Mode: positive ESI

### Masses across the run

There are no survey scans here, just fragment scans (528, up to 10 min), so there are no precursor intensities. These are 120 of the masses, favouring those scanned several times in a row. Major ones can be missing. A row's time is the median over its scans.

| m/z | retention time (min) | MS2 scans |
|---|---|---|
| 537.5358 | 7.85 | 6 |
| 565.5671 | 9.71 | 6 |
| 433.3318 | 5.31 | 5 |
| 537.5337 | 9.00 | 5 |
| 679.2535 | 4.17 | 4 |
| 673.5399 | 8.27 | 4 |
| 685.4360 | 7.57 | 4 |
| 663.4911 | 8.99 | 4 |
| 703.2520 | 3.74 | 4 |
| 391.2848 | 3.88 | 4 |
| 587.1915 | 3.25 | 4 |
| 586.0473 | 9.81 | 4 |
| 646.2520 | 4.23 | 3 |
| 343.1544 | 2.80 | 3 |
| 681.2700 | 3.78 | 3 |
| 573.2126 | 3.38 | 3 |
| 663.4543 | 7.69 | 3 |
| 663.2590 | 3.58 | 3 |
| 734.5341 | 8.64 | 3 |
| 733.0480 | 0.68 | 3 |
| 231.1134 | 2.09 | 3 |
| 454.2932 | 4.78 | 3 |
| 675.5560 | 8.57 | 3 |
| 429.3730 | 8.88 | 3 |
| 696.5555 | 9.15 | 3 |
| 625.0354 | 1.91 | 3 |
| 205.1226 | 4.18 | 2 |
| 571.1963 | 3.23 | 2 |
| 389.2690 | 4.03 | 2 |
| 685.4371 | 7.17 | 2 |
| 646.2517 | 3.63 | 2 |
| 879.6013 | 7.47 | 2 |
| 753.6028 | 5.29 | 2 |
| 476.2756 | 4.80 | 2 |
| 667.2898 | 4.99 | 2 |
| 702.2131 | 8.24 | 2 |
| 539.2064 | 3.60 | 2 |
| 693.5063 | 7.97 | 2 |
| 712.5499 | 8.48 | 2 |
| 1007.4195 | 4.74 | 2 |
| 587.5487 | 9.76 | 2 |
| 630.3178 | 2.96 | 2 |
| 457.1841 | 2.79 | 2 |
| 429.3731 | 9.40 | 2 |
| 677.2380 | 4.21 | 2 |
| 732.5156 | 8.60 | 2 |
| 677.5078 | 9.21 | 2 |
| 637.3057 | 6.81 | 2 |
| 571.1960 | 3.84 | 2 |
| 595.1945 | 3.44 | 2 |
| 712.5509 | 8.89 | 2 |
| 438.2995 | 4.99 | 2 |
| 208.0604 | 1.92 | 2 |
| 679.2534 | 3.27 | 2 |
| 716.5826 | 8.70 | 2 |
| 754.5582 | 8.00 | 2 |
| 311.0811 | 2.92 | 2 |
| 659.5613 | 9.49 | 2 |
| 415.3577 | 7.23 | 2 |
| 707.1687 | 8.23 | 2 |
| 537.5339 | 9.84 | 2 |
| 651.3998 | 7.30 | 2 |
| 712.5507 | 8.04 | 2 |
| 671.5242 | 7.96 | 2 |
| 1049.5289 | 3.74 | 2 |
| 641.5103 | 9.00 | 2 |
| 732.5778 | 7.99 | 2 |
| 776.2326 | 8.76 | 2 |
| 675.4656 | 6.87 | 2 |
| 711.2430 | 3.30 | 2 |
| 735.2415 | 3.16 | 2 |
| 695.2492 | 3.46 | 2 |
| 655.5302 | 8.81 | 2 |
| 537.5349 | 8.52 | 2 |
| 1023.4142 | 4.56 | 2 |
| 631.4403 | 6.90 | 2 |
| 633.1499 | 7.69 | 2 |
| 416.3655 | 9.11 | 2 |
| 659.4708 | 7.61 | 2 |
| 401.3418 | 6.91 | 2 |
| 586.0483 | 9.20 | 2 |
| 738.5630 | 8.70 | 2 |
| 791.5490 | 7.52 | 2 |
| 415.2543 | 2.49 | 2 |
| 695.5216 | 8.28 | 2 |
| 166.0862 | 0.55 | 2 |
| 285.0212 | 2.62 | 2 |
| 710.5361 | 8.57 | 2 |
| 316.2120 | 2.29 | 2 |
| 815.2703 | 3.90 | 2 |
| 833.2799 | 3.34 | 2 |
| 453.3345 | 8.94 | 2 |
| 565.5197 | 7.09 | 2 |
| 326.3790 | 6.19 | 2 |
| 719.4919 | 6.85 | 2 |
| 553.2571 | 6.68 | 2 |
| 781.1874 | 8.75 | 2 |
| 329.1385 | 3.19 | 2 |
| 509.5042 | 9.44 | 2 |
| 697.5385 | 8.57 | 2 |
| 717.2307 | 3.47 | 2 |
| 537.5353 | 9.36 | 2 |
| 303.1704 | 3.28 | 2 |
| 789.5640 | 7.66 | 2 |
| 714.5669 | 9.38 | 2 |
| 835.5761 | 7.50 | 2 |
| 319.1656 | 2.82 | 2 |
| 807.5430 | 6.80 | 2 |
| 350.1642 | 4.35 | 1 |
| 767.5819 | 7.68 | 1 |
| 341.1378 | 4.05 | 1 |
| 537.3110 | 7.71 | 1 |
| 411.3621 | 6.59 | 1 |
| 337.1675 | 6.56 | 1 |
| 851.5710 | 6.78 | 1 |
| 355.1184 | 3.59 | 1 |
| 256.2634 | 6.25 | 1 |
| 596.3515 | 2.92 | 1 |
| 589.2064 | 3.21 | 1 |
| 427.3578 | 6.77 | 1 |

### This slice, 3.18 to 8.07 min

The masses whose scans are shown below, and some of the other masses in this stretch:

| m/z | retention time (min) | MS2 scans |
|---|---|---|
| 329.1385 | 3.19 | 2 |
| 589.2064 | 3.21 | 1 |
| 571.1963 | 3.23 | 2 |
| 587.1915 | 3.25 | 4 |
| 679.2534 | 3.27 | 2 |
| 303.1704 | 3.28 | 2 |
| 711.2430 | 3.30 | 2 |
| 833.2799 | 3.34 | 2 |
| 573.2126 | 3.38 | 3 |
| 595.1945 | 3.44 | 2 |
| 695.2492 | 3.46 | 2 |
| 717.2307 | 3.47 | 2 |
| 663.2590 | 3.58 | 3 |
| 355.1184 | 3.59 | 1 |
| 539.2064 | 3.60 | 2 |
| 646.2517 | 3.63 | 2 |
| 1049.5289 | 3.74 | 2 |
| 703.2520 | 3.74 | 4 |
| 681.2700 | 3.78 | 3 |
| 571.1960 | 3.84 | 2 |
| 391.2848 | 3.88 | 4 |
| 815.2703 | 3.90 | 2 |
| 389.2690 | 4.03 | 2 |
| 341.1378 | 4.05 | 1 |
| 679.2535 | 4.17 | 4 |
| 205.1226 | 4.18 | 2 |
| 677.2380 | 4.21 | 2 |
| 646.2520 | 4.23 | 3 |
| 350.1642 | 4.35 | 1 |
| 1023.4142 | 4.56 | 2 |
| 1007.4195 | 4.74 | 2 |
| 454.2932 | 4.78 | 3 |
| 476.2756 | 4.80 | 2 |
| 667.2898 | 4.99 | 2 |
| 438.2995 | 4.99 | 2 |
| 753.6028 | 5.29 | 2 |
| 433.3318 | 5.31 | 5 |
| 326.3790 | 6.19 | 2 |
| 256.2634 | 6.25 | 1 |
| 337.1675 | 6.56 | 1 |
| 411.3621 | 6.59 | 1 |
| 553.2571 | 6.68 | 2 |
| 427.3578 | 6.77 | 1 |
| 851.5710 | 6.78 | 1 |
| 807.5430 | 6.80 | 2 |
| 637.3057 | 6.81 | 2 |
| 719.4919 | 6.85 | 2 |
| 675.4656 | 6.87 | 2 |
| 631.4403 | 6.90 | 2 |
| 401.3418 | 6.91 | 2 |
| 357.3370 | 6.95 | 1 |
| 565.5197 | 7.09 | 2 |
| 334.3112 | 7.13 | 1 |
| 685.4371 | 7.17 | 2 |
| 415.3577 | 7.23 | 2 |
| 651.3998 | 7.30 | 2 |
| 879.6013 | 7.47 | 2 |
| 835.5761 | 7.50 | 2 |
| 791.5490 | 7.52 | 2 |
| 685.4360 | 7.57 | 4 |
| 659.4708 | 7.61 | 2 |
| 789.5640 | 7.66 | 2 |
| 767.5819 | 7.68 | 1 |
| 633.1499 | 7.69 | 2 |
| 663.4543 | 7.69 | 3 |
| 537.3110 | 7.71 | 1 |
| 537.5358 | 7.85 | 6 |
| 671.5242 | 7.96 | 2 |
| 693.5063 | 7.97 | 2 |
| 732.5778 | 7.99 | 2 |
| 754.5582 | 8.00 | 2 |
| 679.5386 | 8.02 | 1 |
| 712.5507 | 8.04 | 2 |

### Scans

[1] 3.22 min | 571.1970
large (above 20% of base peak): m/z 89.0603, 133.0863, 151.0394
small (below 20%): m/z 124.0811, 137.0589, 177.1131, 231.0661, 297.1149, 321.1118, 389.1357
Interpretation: Formula C25H28FN8O5P ([M+H]+), rings plus double bonds: 16. No structure assigned.

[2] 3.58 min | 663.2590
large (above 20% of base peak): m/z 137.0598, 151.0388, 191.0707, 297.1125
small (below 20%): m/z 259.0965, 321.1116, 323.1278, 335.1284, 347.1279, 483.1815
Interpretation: Best ion formula, uncertain: C40H39O9+. Confidence 0.59.
Assigned peaks:
- 483.1815 C30H27O6+
- 347.1279 C22H19O4+
- 335.1284 C21H19O4+
- 323.1278 C20H19O4+
- 321.1116 C20H17O4+
- 297.1125 C18H17O4+
- 259.0965 C15H15O4+
- 191.0707 C11H11O3+
- 151.0388 C8H7O3+
- 137.0598 C8H9O2+

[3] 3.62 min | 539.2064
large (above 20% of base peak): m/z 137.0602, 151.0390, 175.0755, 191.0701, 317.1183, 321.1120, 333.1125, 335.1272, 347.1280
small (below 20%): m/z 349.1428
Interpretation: Level 4: C33H31O7+.
Assigned peaks:
- 349.1428 C22H21O4+
- 347.1280 C22H19O4+
- 335.1272 C21H19O4+
- 333.1125 C21H17O4+
- 321.1120 C20H17O4+
- 317.1183 C21H17O3+
- 191.0701 C11H11O3+
- 175.0755 C11H11O2+
- 151.0390 C8H7O3+
- 137.0602 C8H9O2+

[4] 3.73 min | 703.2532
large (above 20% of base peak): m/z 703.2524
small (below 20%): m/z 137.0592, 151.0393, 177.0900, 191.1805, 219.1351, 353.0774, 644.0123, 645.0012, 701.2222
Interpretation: Best ion formula, uncertain: C40H40NaO10+. A better scan would help confirm this.

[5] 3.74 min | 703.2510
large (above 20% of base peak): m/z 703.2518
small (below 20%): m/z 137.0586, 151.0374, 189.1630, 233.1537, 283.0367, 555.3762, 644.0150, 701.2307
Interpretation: Best ion formula, uncertain: C40H40NaO10+. A better scan would help confirm this.

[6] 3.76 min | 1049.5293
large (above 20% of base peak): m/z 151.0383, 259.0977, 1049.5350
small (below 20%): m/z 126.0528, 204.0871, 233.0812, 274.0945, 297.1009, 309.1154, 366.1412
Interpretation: Ion C52H82NaO20+, likely [M+Na]+ of C52H82O20; structure open. Another ion of the same compound would help confirm this. Confidence 0.89.
Assigned peaks:
- 1049.5350 precursor
- 366.1412 C29H18+•
- 309.1154 C10H22NaO9+
- 259.0977 C15H15O4+
- 233.0812 C13H13O4+
- 151.0383 C8H7O3+

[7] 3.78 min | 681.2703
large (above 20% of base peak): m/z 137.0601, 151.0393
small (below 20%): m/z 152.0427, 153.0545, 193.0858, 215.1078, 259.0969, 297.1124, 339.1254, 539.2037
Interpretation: Tentatively Ramonanin B, (rel)-, C=C1C(c2ccc(O)c(OC)c2)OC(c2ccc(O)c(OC)c2)C12CCC1=C(C2)C(c2ccc(O)c(OC)c2)OC1c1ccc(O)c(OC)c1 (C40H40O10, [M+H]+). Confidence 0.69.
Candidates for C40H40O10 [M+H]+, with the chance of each:
- Ramonanin B, (rel)-, C=C1C(c2ccc(O)c(OC)c2)OC(c2ccc(O)c(OC)c2)C12CCC1=C(C2)C(c2ccc(O)c(OC)c2)OC1c1ccc(O)c(OC)c1: 69%
- something else: 31%
Assigned peaks:
- 297.1124 C18H17O4+
- 259.0969 C15H15O4+
- 193.0858 C11H13O3+
- 153.0545 C8H9O3+
- 151.0393 C8H7O3+
- 137.0601 C8H9O2+

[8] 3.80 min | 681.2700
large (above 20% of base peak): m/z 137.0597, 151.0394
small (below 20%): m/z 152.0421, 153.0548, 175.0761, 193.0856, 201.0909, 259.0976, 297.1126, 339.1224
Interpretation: Tentatively Ramonanin B, (rel)-, C=C1C(c2ccc(O)c(OC)c2)OC(c2ccc(O)c(OC)c2)C12CCC1=C(C2)C(c2ccc(O)c(OC)c2)OC1c1ccc(O)c(OC)c1 (C40H40O10, [M+H]+). Confidence 0.68.
Candidates for C40H40O10 [M+H]+, with the chance of each:
- Ramonanin B, (rel)-, C=C1C(c2ccc(O)c(OC)c2)OC(c2ccc(O)c(OC)c2)C12CCC1=C(C2)C(c2ccc(O)c(OC)c2)OC1c1ccc(O)c(OC)c1: 68%
- something else: 32%
Assigned peaks:
- 339.1224 C20H19O5+
- 297.1126 C18H17O4+
- 259.0976 C15H15O4+
- 193.0856 C11H13O3+
- 151.0394 C8H7O3+
- 137.0597 C8H9O2+

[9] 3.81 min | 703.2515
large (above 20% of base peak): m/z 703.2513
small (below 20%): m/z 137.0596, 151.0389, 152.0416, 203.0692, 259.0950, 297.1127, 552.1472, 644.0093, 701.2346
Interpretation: Appears at about the same time as scan 7, and the two masses fit one molecule, C40H40O10, as [M+H]+ there and [M+Na]+ here. Tentatively Ramonanin B, (rel)-, C=C1C(c2ccc(O)c(OC)c2)OC(c2ccc(O)c(OC)c2)C12CCC1=C(C2)C(c2ccc(O)c(OC)c2)OC1c1ccc(O)c(OC)c1 (C40H40O10, [M+Na]+). Confidence 0.53.
Candidates for C40H40O10 [M+Na]+, with the chance of each:
- Ramonanin B, (rel)-, C=C1C(c2ccc(O)c(OC)c2)OC(c2ccc(O)c(OC)c2)C12CCC1=C(C2)C(c2ccc(O)c(OC)c2)OC1c1ccc(O)c(OC)c1: 53%
- something else: 47%
Assigned peaks:
- 703.2513 precursor
- 297.1127 C18H17O4+
- 259.0950 C13H16NaO4+
- 151.0389 C8H7O3+
- 137.0596 C8H9O2+

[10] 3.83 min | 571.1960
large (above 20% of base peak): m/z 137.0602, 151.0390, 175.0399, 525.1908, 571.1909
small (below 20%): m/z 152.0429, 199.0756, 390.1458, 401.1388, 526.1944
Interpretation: Precursor loses CH2O2 to 525.1908. By mass alone: 137.0602 C8H9O2+. No confident formula. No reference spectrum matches.

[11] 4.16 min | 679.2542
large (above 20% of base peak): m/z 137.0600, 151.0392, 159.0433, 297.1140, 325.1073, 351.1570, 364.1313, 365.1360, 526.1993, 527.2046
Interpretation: By mass alone: 137.0600 C8H9O2+. No confident formula. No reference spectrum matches.

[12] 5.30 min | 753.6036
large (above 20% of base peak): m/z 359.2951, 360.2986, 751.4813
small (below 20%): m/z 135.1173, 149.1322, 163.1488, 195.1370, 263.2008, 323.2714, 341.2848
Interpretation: Ion formula C48H81O6+; adduct and structure open.

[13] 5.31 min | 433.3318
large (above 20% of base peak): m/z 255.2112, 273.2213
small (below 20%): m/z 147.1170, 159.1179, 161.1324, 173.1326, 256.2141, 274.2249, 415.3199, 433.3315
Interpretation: Tentatively Barbourgenin, CC1C2C(CC3C4CCC5CC(O)CCC5(C)C4CCC32C)OC12CCC(CO)CO2 or a related isomer (C27H44O4, [M+H]+). Confidence 0.50.
Assigned peaks:
- 433.3315 precursor
- 415.3199 C27H43O3+ (loss of H2O)
- 273.2213 C19H29O+
- 255.2112 C19H27+
- 173.1326 C13H17+
- 161.1324 C12H17+
- 159.1179 C12H15+
- 147.1170 C11H15+

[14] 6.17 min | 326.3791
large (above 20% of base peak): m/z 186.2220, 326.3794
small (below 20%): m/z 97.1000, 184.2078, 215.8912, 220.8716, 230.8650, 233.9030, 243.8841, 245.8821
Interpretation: Tentatively Didecyl-dimethylammonium, CCCCCCCCCC[N+](C)(C)CCCCCCCCCC or a related isomer (C22H48N, [M]+). Confidence 0.58.
Candidates for C22H48N [M]+, with the chance of each:
- Didecyl-dimethylammonium, CCCCCCCCCC[N+](C)(C)CCCCCCCCCC: 34%
- something else: 66%
Assigned peaks:
- 326.3794 precursor
- 186.2220 C12H28N+

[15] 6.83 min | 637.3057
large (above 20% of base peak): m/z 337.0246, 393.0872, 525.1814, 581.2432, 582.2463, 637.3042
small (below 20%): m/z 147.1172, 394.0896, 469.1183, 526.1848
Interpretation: Best ion formula, uncertain: C33H51O8P2+. Confidence 0.58.
Candidates for C33H50O8P2 [M+H]+, with the chance of each:
- CC(C)(C)c1ccc(OP2(=O)OCC3(CO2)COP(=O)(Oc2ccc(C(C)(C)C)cc2C(C)(C)C)OC3)c(C(C)(C)C)c1: 47%
- something else: 53%
Assigned peaks:
- 637.3042 precursor
- 581.2432 C29H43O8P2+ (loss of C4H8)
- 525.1814 C25H35O8P2+
- 469.1183 C21H27O8P2+
- 393.0872 C15H23O8P2+
- 337.0246 C11H15O8P2+
- 147.1172 C11H15+

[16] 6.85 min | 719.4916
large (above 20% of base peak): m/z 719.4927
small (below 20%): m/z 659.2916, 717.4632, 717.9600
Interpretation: Best ion formula, uncertain: C36H72NaO12+. Another ion of the same compound would help confirm this.

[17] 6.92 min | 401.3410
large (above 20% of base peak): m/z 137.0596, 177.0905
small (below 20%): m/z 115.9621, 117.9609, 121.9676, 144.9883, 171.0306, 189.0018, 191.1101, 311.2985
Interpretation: Best ion formula, uncertain: C27H45O2+. Confidence 0.51.
Assigned peaks:
- 177.0905 C11H13O2+
- 137.0596 C8H9O2+

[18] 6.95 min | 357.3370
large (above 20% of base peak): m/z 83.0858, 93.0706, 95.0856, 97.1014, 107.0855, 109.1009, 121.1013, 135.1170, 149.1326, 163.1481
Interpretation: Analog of Methyl 12-hydroxyoctadecanoate (CCCCCCC(O)CCCCCCCCCCC(=O)OC); mass difference +42.0470, +C3H6. Likely C22H44O3, observed as [M+H]+. Likely change: C3H6 more (longer chain). The link is tentative.
Assigned peaks:
- 163.1481 C12H19+
- 149.1326 C11H17+
- 135.1170 C10H15+
- 121.1013 C9H13+
- 109.1009 C8H13+
- 107.0855 C8H11+
- 97.1014 C7H13+
- 95.0856 C7H11+
- 93.0706 C7H9+
- 83.0858 C6H11+

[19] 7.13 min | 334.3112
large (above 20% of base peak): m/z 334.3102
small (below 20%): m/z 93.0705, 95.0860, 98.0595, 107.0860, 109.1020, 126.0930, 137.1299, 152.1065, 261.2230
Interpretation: Ion formula C22H40NO+; adduct and structure open. Confidence 0.91.
Assigned peaks:
- 334.3102 precursor
- 152.1065 C9H14NO+
- 109.1020 C8H13+
- 107.0860 C8H11+
- 98.0595 C5H8NO+
- 95.0860 C7H11+
- 93.0705 C7H9+

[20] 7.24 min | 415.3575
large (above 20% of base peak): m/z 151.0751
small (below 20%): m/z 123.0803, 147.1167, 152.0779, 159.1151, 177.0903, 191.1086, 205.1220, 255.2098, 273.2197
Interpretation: Candidate ion formulas, none certain: C28H47O2+, score 0.67. Assuming C28H47O2+: fragments: 205.1220 C13H17O2+, 177.0903 C11H13O2+, 151.0751 C9H11O2+, 147.1167 C11H15+, 123.0803 C8H11O+. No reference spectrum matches.

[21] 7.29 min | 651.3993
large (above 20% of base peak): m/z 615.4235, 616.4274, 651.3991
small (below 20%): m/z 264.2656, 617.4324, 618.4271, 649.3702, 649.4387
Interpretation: Ion C35H61ClNaO7+, likely [M+Na]+ of C35H61ClO7; structure open. Confidence 0.87.
Candidates for C35H61ClO7 [M+Na]+, with the chance of each:
- CCC(CCC(C)C1CCC2C3CC(Cl)C4(O)CC(OC5OC(CO)C(O)C(O)C5O)CCC4(C)C3CCC12C)C(C)C: 46%
- something else: 54%
Assigned peaks:
- 651.3991 precursor
- 615.4235 C35H60NaO7+ (loss of HCl)

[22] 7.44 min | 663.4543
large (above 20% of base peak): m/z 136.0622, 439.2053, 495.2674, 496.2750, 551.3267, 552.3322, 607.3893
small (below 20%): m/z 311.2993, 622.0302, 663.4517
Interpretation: Likely Tris(2,4-di-tert-butylphenyl)phosphate, CC(C)(C)c1ccc(OP(=O)(Oc2ccc(C(C)(C)C)cc2C(C)(C)C)Oc2ccc(C(C)(C)C)cc2C(C)(C)C)c(C(C)(C)C)c1 (C42H63O4P, [M+H]+).

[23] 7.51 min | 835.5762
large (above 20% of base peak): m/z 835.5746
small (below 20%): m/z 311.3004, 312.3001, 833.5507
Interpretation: Best ion formula, uncertain: C42H84NaO14+. Another ion of the same compound would help confirm this.

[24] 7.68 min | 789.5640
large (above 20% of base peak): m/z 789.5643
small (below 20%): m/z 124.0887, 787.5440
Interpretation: Best ion formula, uncertain: C48H78NaO7+. A better scan would help confirm this.

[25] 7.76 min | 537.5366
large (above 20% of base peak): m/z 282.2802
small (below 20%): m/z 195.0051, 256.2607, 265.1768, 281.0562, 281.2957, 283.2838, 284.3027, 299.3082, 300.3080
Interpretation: Tentatively N-[2-(hexadecanoylamino)ethyl]hexadecanamide, CCCCCCCCCCCCCCCC(=O)NCCNC(=O)CCCCCCCCCCCCCCC or a related isomer (C34H68N2O2, [M+H]+). A better scan would help confirm this. Confidence 0.58.
Assigned peaks:
- 282.2802 C18H36NO+
- 281.2957 C18H37N2+

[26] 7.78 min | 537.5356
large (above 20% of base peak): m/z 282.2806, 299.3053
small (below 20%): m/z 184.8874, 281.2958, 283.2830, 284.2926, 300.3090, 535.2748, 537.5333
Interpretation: Ion formula C34H69N2O2+; adduct and structure open.

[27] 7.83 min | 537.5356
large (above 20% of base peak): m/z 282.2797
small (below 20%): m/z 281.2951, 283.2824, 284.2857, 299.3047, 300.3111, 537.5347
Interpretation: Tentatively N-[2-(hexadecanoylamino)ethyl]hexadecanamide, CCCCCCCCCCCCCCCC(=O)NCCNC(=O)CCCCCCCCCCCCCCC or a related isomer (C34H68N2O2, [M+H]+). Confidence 0.68.
Assigned peaks:
- 537.5347 precursor
- 282.2797 C18H36NO+
- 281.2951 C18H37N2+

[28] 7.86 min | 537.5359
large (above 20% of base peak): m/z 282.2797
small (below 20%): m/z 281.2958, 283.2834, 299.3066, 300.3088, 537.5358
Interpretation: Tentatively N-[2-(hexadecanoylamino)ethyl]hexadecanamide, CCCCCCCCCCCCCCCC(=O)NCCNC(=O)CCCCCCCCCCCCCCC or a related isomer (C34H68N2O2, [M+H]+). Confidence 0.68.
Assigned peaks:
- 537.5358 precursor
- 299.3066 C18H39N2O+
- 282.2797 C18H36NO+
- 281.2958 C18H37N2+

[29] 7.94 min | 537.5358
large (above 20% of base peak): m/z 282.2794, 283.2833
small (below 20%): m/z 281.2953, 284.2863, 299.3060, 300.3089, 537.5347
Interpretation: Tentatively N-[2-(hexadecanoylamino)ethyl]hexadecanamide, CCCCCCCCCCCCCCCC(=O)NCCNC(=O)CCCCCCCCCCCCCCC or a related isomer (C34H68N2O2, [M+H]+). Confidence 0.68.
Assigned peaks:
- 537.5347 precursor
- 299.3060 C18H39N2O+
- 282.2794 C18H36NO+
- 281.2953 C18H37N2+

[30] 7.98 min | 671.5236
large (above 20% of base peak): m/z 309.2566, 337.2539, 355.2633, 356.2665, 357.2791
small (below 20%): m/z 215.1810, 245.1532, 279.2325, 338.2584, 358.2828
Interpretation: [M+H]+ of C42H70O6; probably cholic acid-C18:2, CCCCCC=CCC=CCCCCCCCC(=O)OC1CCC2(C)C(C1)CC(O)C1C2CC(O)C2(C)C(C(C)CCC(=O)O)CCC12 or a near isomer. Confidence 0.80.
Candidates for C42H70O6 [M+H]+, with the chance of each:
- cholic acid-C18:2, CCCCCC=CCC=CCCCCCCCC(=O)OC1CCC2(C)C(C1)CC(O)C1C2CC(O)C2(C)C(C(C)CCC(=O)O)CCC12: 17%
- CCCCCCC(O)CC=CCCCCCCCC(=O)OC1CCC2(C)C(CCC3C2CC(=O)C2(C)C(C(C)CCC(=O)O)CCC32)C1 (in silico): 4%
- something else: 79%
Assigned peaks:
- 357.2791 C24H37O2+
- 355.2633 C24H35O2+
- 337.2539 C24H33O+
- 279.2325 C18H31O2+
- 245.1532 C16H21O2+

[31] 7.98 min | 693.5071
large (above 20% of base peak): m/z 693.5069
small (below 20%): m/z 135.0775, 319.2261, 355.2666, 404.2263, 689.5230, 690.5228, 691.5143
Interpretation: Comes out with scan 30, and together they fit one molecule, C42H70O6, as [M+H]+ there and [M+Na]+ here. That would make the ion C42H70NaO6+.

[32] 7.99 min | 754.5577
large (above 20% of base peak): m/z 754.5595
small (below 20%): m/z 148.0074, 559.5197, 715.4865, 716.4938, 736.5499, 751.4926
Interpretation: Best ion formula, uncertain: C44H77NNaO7+. Another ion of the same compound would help confirm this.

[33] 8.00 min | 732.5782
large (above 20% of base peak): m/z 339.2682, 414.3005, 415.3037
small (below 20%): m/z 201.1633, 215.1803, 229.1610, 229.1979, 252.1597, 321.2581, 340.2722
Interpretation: Ion C44H78NO7+, likely [M+H]+ of C44H77NO7; structure open. Confidence 0.86.
Candidates for C44H77NO7 [M+H]+, with the chance of each:
- CCCCCCC(O)CCCCCCCCCCC(=O)OC1CCC2(C)C(CCC3C2CC(O)C2(C)C(C(C)CCC(=O)NCC(=O)O)CCC32)C1 (in silico): 16%
- something else: 84%
Assigned peaks:
- 414.3005 C26H40NO3+
- 339.2682 C24H35O+
- 321.2581 C24H33+
- 252.1597 C14H22NO3+
- 215.1803 C16H23+
- 201.1633 C15H21+

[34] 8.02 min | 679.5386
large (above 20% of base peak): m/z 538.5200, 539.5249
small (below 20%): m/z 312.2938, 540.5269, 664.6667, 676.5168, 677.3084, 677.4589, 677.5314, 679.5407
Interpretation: Ion C36H76N2O7P+, likely [M+H]+ of C36H75N2O7P; structure open. Confidence 0.95.
Assigned peaks:
- 679.5407 precursor
- 538.5200 C34H68NO3+

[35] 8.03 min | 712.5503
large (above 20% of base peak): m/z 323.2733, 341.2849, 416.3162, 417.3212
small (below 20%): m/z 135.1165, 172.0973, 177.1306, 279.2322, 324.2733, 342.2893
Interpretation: Best ion formula, uncertain: C44H74NO6+. A better scan would help confirm this. Confidence 0.75.
Candidates for C44H73NO6 [M+H]+, with the chance of each:
- CCCCCC=CCC=CCCCCCCCC(=O)OC1CCC2(C)C(CCC3C2CC(O)C2(C)C(C(C)CCC(=O)NCC(=O)O)CCC32)C1: 15%
- CCCCCC=CCC=CCCCCCCCC(=O)OC1CCC2(C)C(C1)CC(O)C1C2CCC2(C)C(C(C)CCC(=O)NCC(=O)O)CCC12 (in silico): 7%
- something else: 78%
Assigned peaks:
- 416.3162 C26H42NO3+
- 341.2849 C24H37O+
- 323.2733 C24H35+
- 279.2322 C18H31O2+
- 172.0973 C8H14NO3+
- 135.1165 C10H15+

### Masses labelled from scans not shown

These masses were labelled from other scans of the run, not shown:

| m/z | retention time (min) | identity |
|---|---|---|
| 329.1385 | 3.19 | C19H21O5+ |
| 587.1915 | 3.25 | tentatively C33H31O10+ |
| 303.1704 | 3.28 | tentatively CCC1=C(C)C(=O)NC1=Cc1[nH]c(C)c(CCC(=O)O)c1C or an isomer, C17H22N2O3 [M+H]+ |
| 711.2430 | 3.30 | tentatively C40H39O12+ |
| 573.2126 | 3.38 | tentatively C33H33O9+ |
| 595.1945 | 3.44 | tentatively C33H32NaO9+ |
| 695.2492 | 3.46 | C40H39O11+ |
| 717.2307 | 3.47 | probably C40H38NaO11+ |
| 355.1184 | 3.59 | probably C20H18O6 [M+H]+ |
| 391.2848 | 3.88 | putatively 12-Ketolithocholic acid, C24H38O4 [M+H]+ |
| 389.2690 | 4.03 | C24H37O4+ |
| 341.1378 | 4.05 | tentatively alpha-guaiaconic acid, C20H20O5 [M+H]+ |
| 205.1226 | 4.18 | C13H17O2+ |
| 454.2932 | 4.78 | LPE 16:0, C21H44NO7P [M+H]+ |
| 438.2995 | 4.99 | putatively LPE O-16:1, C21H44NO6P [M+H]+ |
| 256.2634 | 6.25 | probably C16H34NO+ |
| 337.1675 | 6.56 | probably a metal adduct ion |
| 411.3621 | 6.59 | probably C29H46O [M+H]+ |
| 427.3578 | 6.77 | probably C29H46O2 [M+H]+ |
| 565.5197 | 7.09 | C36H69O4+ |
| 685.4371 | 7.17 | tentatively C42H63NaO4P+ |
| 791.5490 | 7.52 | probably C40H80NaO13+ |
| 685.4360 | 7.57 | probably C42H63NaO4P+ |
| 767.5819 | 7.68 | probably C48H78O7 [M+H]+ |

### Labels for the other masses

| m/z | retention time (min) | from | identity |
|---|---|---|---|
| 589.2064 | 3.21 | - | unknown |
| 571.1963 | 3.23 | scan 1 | probably C25H28FN8O5P [M+H]+ |
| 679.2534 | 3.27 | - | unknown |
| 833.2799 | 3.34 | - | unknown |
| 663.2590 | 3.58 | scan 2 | tentatively C40H39O9+ |
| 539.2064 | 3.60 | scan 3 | C33H31O7+ |
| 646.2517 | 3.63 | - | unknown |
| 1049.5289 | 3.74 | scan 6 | probably C52H82O20 [M+Na]+ |
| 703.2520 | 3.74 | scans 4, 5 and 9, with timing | probably [M+Na]+ of the molecule that gives 681.2700 (tentatively Ramonanin B, (rel)-) |
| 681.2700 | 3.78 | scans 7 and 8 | tentatively Ramonanin B, (rel)-, C40H40O10 [M+H]+ |
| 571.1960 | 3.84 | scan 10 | unknown |
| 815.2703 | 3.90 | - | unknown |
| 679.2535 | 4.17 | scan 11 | unknown |
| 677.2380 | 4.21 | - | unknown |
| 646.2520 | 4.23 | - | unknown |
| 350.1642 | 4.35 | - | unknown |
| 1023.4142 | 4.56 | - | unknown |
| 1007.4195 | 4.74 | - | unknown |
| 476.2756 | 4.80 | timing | probably [M+Na]+ of the molecule that gives 454.2932 (LPE 16:0) |
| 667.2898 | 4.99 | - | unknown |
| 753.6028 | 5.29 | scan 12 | probably C48H81O6+ |
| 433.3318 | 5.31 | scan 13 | tentatively Barbourgenin or an isomer, C27H44O4 [M+H]+ |
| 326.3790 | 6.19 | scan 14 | tentatively Didecyl-dimethylammonium or an isomer, C22H48N [M]+, usually a lab contaminant |
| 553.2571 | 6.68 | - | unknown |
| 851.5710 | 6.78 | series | probably an ethoxylated polymer, one of a series with steps of C2H4O |
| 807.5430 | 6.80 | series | probably an ethoxylated polymer, one of a series with steps of C2H4O |
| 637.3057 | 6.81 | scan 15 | tentatively C33H51O8P2+ |
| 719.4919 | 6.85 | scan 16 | tentatively C36H72NaO12+, in a PEG-type series, so probably a contaminant |
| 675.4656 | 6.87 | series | probably an ethoxylated polymer, one of a series with steps of C2H4O |
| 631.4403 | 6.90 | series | probably an ethoxylated polymer, one of a series with steps of C2H4O |
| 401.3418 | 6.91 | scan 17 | tentatively C27H45O2+ |
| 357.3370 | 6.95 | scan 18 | probably C22H44O3 [M+H]+ |
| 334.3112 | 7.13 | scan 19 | C22H40NO+ |
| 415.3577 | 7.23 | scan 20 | unknown |
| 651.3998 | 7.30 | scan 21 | probably C35H61ClO7 [M+Na]+ |
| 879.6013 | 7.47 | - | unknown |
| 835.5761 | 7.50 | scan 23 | tentatively C42H84NaO14+ |
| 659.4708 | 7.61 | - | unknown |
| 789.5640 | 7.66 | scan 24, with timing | probably [M+Na]+ of the molecule that gives 767.5819 (C48H78O7) |
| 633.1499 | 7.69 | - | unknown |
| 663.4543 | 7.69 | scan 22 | likely Tris(2,4-di-tert-butylphenyl)phosphate, C42H63O4P [M+H]+, usually a lab contaminant |
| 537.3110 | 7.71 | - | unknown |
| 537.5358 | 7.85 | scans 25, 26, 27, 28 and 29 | tentatively N-[2-(hexadecanoylamino)ethyl]hexadecanamide or an isomer, C34H68N2O2 [M+H]+, usually a lab contaminant |
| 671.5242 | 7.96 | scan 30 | likely cholic acid-C18:2 or an isomer, C42H70O6 [M+H]+ |
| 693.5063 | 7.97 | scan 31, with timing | probably [M+Na]+ of the molecule that gives 671.5242 (likely cholic acid-C18:2 or an isomer) |
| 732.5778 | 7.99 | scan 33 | probably C44H77NO7 [M+H]+ |
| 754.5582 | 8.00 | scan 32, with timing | probably [M+Na]+ of the molecule that gives 732.5778 (C44H77NO7) |
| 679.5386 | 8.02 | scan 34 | probably C36H75N2O7P [M+H]+ |
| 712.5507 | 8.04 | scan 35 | tentatively C44H74NO6+ |

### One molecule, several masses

- At 3.78 min, 2 masses probably come from one molecule, tentatively Ramonanin B, (rel)- (C40H40O10): 681.2700 [M+H]+ and 703.2520 [M+Na]+.
- At 4.78 min, 2 masses probably come from one molecule, LPE 16:0 (C21H44NO7P): 454.2932 [M+H]+ and 476.2756 [M+Na]+.
- At 7.68 min, 2 masses probably come from one molecule, C48H78O7: 767.5819 [M+H]+ and 789.5640 [M+Na]+.
- At 7.96 min, 2 masses probably come from one molecule, likely cholic acid-C18:2 or an isomer (C42H70O6): 671.5242 [M+H]+ and 693.5063 [M+Na]+.
- At 7.99 min, 2 masses probably come from one molecule, C44H77NO7: 732.5778 [M+H]+ and 754.5582 [M+Na]+.